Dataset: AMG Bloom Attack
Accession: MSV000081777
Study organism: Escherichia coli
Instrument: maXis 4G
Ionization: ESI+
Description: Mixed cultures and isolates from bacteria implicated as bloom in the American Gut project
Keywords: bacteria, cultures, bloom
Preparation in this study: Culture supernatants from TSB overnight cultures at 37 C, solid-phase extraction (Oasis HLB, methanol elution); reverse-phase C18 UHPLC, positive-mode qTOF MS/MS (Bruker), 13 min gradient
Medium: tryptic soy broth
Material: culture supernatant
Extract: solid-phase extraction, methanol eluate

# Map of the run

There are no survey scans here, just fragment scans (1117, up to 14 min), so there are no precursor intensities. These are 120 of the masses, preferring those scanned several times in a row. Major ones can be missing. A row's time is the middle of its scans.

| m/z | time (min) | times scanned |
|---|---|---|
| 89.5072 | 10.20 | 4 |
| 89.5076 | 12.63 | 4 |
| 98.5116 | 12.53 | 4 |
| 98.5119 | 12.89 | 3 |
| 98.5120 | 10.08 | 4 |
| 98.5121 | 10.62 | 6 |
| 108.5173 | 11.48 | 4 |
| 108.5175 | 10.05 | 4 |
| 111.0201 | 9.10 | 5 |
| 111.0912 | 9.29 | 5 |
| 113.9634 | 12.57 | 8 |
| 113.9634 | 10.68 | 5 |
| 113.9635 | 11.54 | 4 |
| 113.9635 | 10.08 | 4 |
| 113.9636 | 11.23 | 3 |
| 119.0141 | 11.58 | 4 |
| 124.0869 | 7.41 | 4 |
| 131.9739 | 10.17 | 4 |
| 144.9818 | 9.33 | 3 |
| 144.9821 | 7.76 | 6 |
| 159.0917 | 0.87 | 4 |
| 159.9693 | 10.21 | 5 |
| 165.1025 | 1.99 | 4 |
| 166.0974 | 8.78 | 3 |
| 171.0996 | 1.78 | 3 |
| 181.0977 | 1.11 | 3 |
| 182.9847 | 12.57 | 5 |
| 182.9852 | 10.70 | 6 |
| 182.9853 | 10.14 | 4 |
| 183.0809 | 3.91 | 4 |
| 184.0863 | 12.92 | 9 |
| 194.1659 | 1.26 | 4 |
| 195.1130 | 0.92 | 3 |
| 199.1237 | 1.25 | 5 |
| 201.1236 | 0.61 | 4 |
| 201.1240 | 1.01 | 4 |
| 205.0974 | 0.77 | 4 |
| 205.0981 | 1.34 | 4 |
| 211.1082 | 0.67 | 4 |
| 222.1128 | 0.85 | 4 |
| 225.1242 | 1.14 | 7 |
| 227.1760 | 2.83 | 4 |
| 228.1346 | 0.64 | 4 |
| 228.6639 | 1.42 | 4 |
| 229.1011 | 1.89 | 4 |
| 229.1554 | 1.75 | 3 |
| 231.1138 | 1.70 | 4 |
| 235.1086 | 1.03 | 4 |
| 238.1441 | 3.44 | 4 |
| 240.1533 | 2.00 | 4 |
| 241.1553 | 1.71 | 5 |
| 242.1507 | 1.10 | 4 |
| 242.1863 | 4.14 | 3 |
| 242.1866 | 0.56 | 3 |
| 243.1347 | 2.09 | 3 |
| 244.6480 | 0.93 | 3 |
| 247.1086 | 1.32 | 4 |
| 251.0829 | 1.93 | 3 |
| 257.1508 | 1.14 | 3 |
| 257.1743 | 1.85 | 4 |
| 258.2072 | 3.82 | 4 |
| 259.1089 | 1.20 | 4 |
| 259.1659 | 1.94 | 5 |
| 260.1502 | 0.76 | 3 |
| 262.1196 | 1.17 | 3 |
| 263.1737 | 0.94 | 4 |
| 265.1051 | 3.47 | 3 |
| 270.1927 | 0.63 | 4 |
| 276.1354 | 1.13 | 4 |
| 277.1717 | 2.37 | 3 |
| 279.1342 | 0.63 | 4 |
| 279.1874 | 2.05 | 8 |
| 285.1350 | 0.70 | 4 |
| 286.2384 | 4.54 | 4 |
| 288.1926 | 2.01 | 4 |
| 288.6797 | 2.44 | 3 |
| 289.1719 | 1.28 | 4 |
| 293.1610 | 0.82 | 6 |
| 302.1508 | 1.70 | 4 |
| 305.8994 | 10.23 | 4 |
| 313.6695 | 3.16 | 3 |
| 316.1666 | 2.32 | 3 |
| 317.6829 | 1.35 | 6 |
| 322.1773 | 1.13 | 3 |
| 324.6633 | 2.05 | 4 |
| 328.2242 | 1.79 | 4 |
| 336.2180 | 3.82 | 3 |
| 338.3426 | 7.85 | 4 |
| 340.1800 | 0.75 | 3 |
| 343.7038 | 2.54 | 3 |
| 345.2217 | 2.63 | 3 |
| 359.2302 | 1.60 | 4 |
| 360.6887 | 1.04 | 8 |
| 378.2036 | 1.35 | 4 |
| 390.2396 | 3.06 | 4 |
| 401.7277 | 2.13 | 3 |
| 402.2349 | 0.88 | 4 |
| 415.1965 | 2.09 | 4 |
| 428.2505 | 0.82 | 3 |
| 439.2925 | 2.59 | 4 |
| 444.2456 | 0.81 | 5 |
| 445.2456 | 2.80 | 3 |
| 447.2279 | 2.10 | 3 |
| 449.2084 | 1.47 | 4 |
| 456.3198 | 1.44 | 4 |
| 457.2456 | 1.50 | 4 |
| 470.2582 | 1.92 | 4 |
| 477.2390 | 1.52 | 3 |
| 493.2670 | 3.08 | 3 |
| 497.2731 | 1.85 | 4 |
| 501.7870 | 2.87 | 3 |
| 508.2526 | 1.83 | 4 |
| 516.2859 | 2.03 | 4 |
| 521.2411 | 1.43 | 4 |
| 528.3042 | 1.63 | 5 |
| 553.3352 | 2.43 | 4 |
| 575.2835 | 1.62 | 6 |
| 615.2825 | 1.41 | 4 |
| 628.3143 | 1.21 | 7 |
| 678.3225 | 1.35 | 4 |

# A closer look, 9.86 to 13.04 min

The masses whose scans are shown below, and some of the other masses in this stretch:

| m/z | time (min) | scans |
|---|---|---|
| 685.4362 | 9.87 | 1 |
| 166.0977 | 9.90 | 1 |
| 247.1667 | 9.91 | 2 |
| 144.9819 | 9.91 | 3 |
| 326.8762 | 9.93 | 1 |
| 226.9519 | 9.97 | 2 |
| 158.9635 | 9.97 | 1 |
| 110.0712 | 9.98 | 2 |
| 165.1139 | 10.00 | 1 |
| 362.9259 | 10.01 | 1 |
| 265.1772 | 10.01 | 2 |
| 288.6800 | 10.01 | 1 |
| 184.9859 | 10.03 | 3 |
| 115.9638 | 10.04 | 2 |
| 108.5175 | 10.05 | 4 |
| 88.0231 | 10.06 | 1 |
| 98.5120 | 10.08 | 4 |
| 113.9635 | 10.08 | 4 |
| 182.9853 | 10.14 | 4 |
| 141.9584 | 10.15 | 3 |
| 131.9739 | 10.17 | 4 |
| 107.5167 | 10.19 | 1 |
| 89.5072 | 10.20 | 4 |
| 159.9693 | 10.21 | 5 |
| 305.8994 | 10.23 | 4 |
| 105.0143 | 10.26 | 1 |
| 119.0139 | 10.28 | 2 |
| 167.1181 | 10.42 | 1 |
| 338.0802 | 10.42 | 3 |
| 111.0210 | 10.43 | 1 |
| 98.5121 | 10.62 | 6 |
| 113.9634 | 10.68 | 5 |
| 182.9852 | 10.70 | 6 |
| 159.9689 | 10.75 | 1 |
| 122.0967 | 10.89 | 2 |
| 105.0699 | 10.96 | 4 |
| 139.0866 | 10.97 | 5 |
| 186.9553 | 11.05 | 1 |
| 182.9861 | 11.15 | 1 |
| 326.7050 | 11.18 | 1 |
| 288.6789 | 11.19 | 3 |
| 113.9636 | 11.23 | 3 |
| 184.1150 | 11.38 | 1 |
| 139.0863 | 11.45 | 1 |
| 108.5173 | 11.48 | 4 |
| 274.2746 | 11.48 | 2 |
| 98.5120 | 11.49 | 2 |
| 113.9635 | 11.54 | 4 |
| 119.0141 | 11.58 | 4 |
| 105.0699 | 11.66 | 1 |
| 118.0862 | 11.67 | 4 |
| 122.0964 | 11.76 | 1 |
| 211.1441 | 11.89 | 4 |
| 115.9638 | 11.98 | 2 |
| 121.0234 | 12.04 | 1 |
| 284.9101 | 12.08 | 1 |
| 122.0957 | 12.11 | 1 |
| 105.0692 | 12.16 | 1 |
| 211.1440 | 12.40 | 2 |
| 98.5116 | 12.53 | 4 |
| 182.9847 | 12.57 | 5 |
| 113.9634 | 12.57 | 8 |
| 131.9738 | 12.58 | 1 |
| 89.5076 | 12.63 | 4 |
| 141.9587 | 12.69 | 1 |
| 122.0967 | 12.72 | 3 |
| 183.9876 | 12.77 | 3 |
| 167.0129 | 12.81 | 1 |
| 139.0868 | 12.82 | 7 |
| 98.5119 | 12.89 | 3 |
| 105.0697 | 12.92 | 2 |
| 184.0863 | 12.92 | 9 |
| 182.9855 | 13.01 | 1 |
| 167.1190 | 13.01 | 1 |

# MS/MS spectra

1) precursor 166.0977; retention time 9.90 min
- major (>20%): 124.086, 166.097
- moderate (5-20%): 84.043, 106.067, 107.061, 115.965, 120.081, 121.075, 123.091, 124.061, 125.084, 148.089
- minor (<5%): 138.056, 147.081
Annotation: Likely formula C8H11N3O ([M+H]+, ion C8H12N3O+).
Assigned peaks: m/z 84.043 C4H6NO+ (loss of C4H6N2) | m/z 107.061 C6H7N2+ (loss of C2H5NO) | m/z 121.075 C7H9N2+ (loss of CH3NO) | m/z 123.091 C7H11N2+ (loss of HNCO) | m/z 124.086 C6H10N3+ (loss of C2H2O) | m/z 166.097 C8H12N3O+ precursor

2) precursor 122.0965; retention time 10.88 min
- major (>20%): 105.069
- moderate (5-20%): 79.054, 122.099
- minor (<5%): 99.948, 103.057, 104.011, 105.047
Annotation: Ion formula C8H12N+; adduct and structure open.
Assigned peaks: m/z 79.054 C6H7+ (loss of C2H5N) | m/z 105.069 C8H9+ (loss of NH3)

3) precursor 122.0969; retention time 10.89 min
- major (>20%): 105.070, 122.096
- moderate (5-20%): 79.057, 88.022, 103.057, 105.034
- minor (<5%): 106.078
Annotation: Ion formula C8H12N+; adduct and structure open. Likely class: Benzene and substituted derivatives.
Assigned peaks: m/z 105.070 C8H9+ (loss of NH3) | m/z 122.096 C8H12N+ precursor

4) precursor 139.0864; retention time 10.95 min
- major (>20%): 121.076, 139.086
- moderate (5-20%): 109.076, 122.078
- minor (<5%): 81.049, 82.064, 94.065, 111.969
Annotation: Likely formula C7H10N2O ([M+H]+, ion C7H11N2O+).
Candidates for C7H10N2O [M+H]+, with the chance of each: 15% 2-(3-methylpyrazin-2-yl)ethanol, Cc1nccnc1CCO | 15% 2-(6-methylpyrazin-2-yl)ethanol, Cc1cncc(CCO)n1 | 5% 2-(5-methylpyrazin-2-yl)ethanol, Cc1cnc(CCO)cn1 | 3% 3-(2-methyl-1H-imidazol-5-yl)prop-2-en-1-ol, Cc1ncc(C=CCO)[nH]1 | 62% something else
Assigned peaks: m/z 82.064 C5H8N+ (loss of C2H3NO) | m/z 94.065 C6H8N+ (loss of CH3NO) | m/z 109.076 C6H9N2+ (loss of CH2O) | m/z 121.076 C7H9N2+ (loss of H2O) | m/z 139.086 C7H11N2O+ precursor

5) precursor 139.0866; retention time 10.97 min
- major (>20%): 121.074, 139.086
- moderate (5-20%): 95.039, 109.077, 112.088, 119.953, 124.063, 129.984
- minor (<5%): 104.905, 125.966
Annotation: Likely formula C7H10N2O ([M+H]+, ion C7H11N2O+).
Candidates for C7H10N2O [M+H]+, with the chance of each: 14% CCc1cncc(CO)n1 (in silico) | 7% (6-ethylpyrimidin-4-yl)methanol, CCc1cc(CO)ncn1 | 7% 3-(1H-imidazol-2-yl)but-3-en-1-ol, C=C(CCO)c1ncc[nH]1 | 72% something else
Assigned peaks: m/z 109.077 C6H9N2+ (loss of CH2O) | m/z 121.074 C7H9N2+ (loss of H2O) | m/z 139.086 C7H11N2O+ precursor

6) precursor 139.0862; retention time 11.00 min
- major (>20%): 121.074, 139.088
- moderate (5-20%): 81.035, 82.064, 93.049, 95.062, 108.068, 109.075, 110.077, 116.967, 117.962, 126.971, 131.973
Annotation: Likely formula C7H10N2O ([M+H]+, ion C7H11N2O+).
Candidates for C7H10N2O [M+H]+, with the chance of each: 14% 2-hydroxy-1-methyl-3,4-dihydro-2H-pyridine-5-carbonitrile, CN1C=C(C#N)CCC1O | 5% 2-(pyridin-2-ylamino)ethanol, OCCNc1ccccn1 | 5% (5-ethenyl-1-methylimidazol-2-yl)methanol, C=Cc1cnc(CO)n1C | 3% 2-(5-methylpyrimidin-2-yl)ethanol, Cc1cnc(CCO)nc1 | 73% something else
Assigned peaks: m/z 81.035 C5H5O+ (loss of C2H6N2) | m/z 82.064 C5H8N+ (loss of C2H3NO) | m/z 109.075 C6H9N2+ (loss of CH2O) | m/z 121.074 C7H9N2+ (loss of H2O) | m/z 139.088 C7H11N2O+ precursor

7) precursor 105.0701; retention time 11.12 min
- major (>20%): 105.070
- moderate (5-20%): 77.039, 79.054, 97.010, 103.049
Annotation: Ion formula C8H9+; adduct and structure open.
Candidates for C8H10O [M+H-H2O]+, with the chance of each: 7% 3-methylbenzyl alcohol, Cc1cccc(CO)c1 | 7% 2-Methylbenzyl alcohol, Cc1ccccc1CO | 5% 4-Methylbenzyl alcohol, Cc1ccc(CO)cc1 | 5% 1-Phenylethanol, CC(O)c1ccccc1 | 76% something else
Assigned peaks: m/z 77.039 C6H5+ (loss of C2H4) | m/z 79.054 C6H7+ (loss of C2H2) | m/z 105.070 C8H9+ precursor

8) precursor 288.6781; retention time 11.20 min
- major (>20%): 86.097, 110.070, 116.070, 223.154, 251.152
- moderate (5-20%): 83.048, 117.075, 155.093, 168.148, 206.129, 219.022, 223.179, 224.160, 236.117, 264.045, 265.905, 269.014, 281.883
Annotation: Fragments with one fitting formula: 86.097 C5H12N+. Commonly read as 86.097 (leucine or isoleucine immonium), though other structures fit.

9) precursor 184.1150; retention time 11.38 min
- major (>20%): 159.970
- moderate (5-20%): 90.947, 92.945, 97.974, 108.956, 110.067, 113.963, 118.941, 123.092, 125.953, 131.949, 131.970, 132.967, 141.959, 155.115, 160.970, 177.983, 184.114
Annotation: Unassigned.

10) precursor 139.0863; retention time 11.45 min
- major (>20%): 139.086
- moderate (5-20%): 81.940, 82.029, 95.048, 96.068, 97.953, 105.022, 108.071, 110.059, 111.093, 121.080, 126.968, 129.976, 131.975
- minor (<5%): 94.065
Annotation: Tentative composition C7H11N2O+.

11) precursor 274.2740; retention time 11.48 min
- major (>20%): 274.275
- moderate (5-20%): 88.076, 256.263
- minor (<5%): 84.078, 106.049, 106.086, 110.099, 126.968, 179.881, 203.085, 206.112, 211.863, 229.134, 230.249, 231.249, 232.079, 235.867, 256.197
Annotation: Likely formula C16H35NO2 ([M+H]+, ion C16H36NO2+).
Candidates, with the chance of each: 34% Lauryldiethanolamine, CCCCCCCCCCCCN(CCO)CCO as [M+H]+ | 11% Palmitic acid, CCCCCCCCCCCCCCCC(=O)O as [M+NH4]+ | 55% something else
Assigned peaks: m/z 88.076 C4H10NO+ | m/z 106.086 C4H12NO2+ | m/z 230.249 C14H32NO+ (loss of C2H4O) | m/z 256.263 C16H34NO+ (loss of H2O) | m/z 274.275 C16H36NO2+ precursor

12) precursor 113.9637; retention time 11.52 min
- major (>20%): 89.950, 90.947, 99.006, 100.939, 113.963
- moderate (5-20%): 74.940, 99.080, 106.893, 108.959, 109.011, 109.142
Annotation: Likely inorganic or metal-containing ion.

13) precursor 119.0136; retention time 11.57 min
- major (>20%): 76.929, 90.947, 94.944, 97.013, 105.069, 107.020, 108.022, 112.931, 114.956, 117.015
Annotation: Likely inorganic or metal-containing ion. This scan alone may not settle the call.

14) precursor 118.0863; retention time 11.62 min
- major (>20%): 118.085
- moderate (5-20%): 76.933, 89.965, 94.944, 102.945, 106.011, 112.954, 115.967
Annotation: Tentative composition C5H12NO2+.

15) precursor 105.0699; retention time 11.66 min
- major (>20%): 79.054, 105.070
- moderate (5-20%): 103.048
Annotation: Ion formula C8H9+; adduct and structure open.
Assigned peaks: m/z 79.054 C6H7+ (loss of C2H2) | m/z 105.070 C8H9+ precursor

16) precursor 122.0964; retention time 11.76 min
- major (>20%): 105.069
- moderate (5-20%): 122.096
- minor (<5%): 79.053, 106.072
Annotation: Ion formula C8H12N+; adduct and structure open.
Assigned peaks: m/z 105.069 C8H9+ (loss of NH3) | m/z 122.096 C8H12N+ precursor

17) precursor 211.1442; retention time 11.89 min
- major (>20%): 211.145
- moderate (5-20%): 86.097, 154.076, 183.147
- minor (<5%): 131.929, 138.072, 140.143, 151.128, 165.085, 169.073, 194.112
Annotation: Likely formula C11H18N2O2 ([M+H]+, ion C11H19N2O2+). Likely class: Carboxylic acids and derivatives.
Candidates for C11H18N2O2 [M+H]+, with the chance of each: 36% Cyclo(proline-leucine), CC(C)CC1NC(=O)C2CCCN2C1=O | 64% something else
Assigned peaks: m/z 86.097 C5H12N+ | m/z 140.143 C9H18N+ (loss of C2HNO2) | m/z 183.147 C10H19N2O+ (loss of CO) | m/z 211.145 C11H19N2O2+ precursor

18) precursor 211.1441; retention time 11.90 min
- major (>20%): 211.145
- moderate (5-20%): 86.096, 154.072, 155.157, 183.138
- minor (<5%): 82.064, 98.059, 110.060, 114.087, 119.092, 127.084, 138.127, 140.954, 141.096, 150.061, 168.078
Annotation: Tentatively Cyclo(proline-leucine), CC(C)CC1NC(=O)C2CCCN2C1=O or a related isomer (C11H18N2O2, [M+H]+).
Candidates for C11H18N2O2 [M+H]+, with the chance of each: 43% Cyclo(proline-leucine), CC(C)CC1NC(=O)C2CCCN2C1=O | 16% CCCCC1NC(=O)C2CCCN2C1=O | 41% something else
Assigned peaks: m/z 82.064 C5H8N+ | m/z 86.096 C5H12N+ | m/z 98.059 C5H8NO+ | m/z 110.060 C6H8NO+ | m/z 138.127 C9H16N+ (loss of C2H3NO2) | m/z 211.145 C11H19N2O2+ precursor

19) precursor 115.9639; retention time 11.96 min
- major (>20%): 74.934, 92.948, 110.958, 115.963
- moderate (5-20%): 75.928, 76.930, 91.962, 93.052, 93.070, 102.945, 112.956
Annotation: Likely inorganic or metal-containing ion.

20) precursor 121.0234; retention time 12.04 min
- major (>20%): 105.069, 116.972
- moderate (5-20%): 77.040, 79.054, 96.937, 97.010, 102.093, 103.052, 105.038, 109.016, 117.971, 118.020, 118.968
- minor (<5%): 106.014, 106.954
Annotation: Unknown.

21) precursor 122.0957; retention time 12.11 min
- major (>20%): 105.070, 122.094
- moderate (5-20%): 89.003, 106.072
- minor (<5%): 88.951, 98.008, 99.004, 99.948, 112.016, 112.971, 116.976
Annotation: Ion formula C8H12N+; adduct and structure open. This scan alone may not settle the call.
Assigned peaks: m/z 105.070 C8H9+ (loss of NH3)

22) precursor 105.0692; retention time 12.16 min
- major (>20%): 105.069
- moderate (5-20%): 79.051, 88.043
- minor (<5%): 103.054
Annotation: Ion formula C8H9+; adduct and structure open. This scan alone may not settle the call.

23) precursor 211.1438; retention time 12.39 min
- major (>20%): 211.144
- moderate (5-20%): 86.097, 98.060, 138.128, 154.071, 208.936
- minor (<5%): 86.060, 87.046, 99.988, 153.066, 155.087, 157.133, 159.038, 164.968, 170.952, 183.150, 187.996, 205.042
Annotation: Tentative composition C11H19N2O2+.

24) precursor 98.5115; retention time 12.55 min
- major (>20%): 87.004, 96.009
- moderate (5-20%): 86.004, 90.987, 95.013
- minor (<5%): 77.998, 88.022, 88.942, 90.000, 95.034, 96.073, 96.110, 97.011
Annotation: No annotation.

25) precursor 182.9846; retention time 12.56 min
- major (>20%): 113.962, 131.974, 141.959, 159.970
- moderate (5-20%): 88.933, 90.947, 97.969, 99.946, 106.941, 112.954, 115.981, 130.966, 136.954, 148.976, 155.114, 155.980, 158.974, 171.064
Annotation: Likely inorganic or metal-containing ion. This scan alone may not settle the call.

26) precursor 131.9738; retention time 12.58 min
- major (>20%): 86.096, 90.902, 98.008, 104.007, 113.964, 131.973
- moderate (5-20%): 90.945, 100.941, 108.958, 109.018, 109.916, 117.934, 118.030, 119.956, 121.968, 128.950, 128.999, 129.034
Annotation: Likely inorganic or metal-containing ion. This scan alone may not settle the call.

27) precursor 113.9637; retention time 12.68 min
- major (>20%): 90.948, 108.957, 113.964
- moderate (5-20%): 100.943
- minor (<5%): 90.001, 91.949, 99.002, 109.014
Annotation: Likely inorganic or metal-containing ion.

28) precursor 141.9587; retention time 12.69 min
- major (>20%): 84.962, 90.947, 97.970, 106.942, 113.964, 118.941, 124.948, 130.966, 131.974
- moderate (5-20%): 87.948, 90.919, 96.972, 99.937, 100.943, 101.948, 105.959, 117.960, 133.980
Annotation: Likely inorganic or metal-containing ion.

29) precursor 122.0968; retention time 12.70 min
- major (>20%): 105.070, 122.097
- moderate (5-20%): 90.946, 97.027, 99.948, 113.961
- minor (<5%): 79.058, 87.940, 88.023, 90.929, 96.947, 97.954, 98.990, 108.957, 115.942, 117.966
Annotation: Ion formula C8H12N+; adduct and structure open.
Assigned peaks: m/z 105.070 C8H9+ (loss of NH3) | m/z 122.097 C8H12N+ precursor

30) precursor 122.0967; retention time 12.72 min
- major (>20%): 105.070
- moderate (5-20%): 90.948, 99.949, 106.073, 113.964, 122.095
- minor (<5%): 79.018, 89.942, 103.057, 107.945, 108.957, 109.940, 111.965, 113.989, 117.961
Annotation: Ion formula C8H12N+; adduct and structure open. Likely class: Benzene and substituted derivatives. This scan alone may not settle the call.
Assigned peaks: m/z 105.070 C8H9+ (loss of NH3) | m/z 122.095 C8H12N+ precursor

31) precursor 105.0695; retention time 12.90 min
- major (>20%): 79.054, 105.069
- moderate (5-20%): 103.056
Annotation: Ion formula C8H9+; adduct and structure open.
Candidates for C8H10O [M+H-H2O]+, with the chance of each: 25% 1-Phenylethanol, CC(O)c1ccccc1 | 4% 1-ethenylcyclohexa-2,4-dien-1-ol, C=CC1(O)C=CC=CC1 | 71% something else
Assigned peaks: m/z 79.054 C6H7+ (loss of C2H2) | m/z 105.069 C8H9+ precursor

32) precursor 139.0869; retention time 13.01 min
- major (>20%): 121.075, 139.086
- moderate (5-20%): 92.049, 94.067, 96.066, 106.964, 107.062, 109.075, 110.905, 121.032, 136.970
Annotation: Likely formula C7H10N2O ([M+H]+, ion C7H11N2O+).
Candidates for C7H10N2O [M+H]+, with the chance of each: 17% [2-(methylamino)-3-pyridinyl]methanol, CNc1ncccc1CO | 11% (4-amino-5-methyl-3-pyridinyl)methanol, Cc1cncc(CO)c1N | 3% [3-(methylamino)-2-pyridinyl]methanol, CNc1cccnc1CO | 69% something else
Assigned peaks: m/z 92.049 C6H6N+ (loss of CH5NO) | m/z 94.067 C6H8N+ (loss of CH3NO) | m/z 107.062 C6H7N2+ (loss of CH4O) | m/z 109.075 C6H9N2+ (loss of CH2O) | m/z 121.075 C7H9N2+ (loss of H2O) | m/z 139.086 C7H11N2O+ precursor

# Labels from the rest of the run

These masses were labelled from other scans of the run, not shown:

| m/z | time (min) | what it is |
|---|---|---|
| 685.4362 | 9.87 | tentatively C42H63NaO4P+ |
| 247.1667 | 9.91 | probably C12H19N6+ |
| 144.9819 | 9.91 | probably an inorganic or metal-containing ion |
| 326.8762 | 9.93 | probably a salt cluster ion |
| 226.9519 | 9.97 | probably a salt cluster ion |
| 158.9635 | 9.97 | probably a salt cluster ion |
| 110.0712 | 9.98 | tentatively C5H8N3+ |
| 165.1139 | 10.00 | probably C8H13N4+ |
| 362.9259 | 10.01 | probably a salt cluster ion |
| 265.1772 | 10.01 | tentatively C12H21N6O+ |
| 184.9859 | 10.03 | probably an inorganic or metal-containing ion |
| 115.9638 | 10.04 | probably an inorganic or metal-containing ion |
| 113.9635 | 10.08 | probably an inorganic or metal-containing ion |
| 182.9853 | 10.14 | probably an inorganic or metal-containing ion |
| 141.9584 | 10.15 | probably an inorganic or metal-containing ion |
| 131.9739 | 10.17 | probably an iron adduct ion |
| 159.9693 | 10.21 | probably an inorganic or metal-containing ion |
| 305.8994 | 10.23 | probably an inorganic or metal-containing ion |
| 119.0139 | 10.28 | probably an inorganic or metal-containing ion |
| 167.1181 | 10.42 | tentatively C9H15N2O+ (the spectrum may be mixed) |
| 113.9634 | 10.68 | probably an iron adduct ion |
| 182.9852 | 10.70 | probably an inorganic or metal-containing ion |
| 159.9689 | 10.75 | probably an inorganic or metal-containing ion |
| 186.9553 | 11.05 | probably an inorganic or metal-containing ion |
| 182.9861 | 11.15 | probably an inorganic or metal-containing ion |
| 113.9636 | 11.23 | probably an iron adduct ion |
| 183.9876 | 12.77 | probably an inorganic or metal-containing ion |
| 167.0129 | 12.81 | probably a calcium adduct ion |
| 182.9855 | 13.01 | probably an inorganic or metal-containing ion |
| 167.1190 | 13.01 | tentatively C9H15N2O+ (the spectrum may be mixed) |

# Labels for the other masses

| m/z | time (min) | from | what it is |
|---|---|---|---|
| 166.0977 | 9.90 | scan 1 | probably C8H11N3O [M+H]+ |
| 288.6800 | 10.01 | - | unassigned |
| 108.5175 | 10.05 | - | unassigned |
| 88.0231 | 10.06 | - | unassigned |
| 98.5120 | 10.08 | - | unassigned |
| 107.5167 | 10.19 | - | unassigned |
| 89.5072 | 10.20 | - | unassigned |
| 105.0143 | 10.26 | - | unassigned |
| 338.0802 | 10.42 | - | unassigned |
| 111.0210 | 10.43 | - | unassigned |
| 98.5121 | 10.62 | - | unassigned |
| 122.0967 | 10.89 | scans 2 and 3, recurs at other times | C8H12N+ (perhaps background, or a peak's tail) |
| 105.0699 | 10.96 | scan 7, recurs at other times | C8H9+ (perhaps background, or a peak's tail) |
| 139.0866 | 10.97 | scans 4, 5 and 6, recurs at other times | probably C7H10N2O [M+H]+ (perhaps background, or a peak's tail) |
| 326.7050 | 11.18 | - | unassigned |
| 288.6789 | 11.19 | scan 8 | unassigned |
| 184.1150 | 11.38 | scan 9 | unassigned |
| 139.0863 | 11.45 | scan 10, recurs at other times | tentatively C7H11N2O+ (perhaps background, or a peak's tail) |
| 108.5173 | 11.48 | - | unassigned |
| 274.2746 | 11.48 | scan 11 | probably C16H35NO2 [M+H]+ |
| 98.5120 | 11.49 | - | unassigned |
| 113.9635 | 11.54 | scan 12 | probably an inorganic or metal-containing ion |
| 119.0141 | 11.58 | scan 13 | probably an inorganic or metal-containing ion |
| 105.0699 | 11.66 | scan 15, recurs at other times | C8H9+ (perhaps background, or a peak's tail) |
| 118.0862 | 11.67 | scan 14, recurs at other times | tentatively C5H12NO2+ (perhaps background, or a peak's tail) |
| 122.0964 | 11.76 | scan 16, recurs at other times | C8H12N+ (perhaps background, or a peak's tail) |
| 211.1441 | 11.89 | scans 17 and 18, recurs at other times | tentatively Cyclo(proline-leucine) or an isomer, C11H18N2O2 [M+H]+ (perhaps background, or a peak's tail) |
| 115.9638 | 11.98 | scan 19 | probably an inorganic or metal-containing ion |
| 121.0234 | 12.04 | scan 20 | unassigned |
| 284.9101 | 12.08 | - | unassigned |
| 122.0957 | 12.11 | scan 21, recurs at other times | probably C8H12N+ (perhaps background, or a peak's tail) |
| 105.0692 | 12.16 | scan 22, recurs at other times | probably C8H9+ (perhaps background, or a peak's tail) |
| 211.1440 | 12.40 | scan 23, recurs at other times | tentatively C11H19N2O2+ (perhaps background, or a peak's tail) |
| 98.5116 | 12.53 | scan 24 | unassigned |
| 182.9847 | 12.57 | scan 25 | probably an inorganic or metal-containing ion |
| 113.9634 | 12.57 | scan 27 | probably an inorganic or metal-containing ion |
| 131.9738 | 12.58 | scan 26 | probably an inorganic or metal-containing ion |
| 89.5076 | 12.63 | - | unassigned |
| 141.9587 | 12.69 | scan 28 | probably an inorganic or metal-containing ion |
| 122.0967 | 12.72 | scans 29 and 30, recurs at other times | C8H12N+ (perhaps background, or a peak's tail) |
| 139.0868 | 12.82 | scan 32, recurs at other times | probably C7H10N2O [M+H]+ (perhaps background, or a peak's tail) |
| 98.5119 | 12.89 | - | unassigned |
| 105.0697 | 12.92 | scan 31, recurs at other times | C8H9+ (perhaps background, or a peak's tail) |
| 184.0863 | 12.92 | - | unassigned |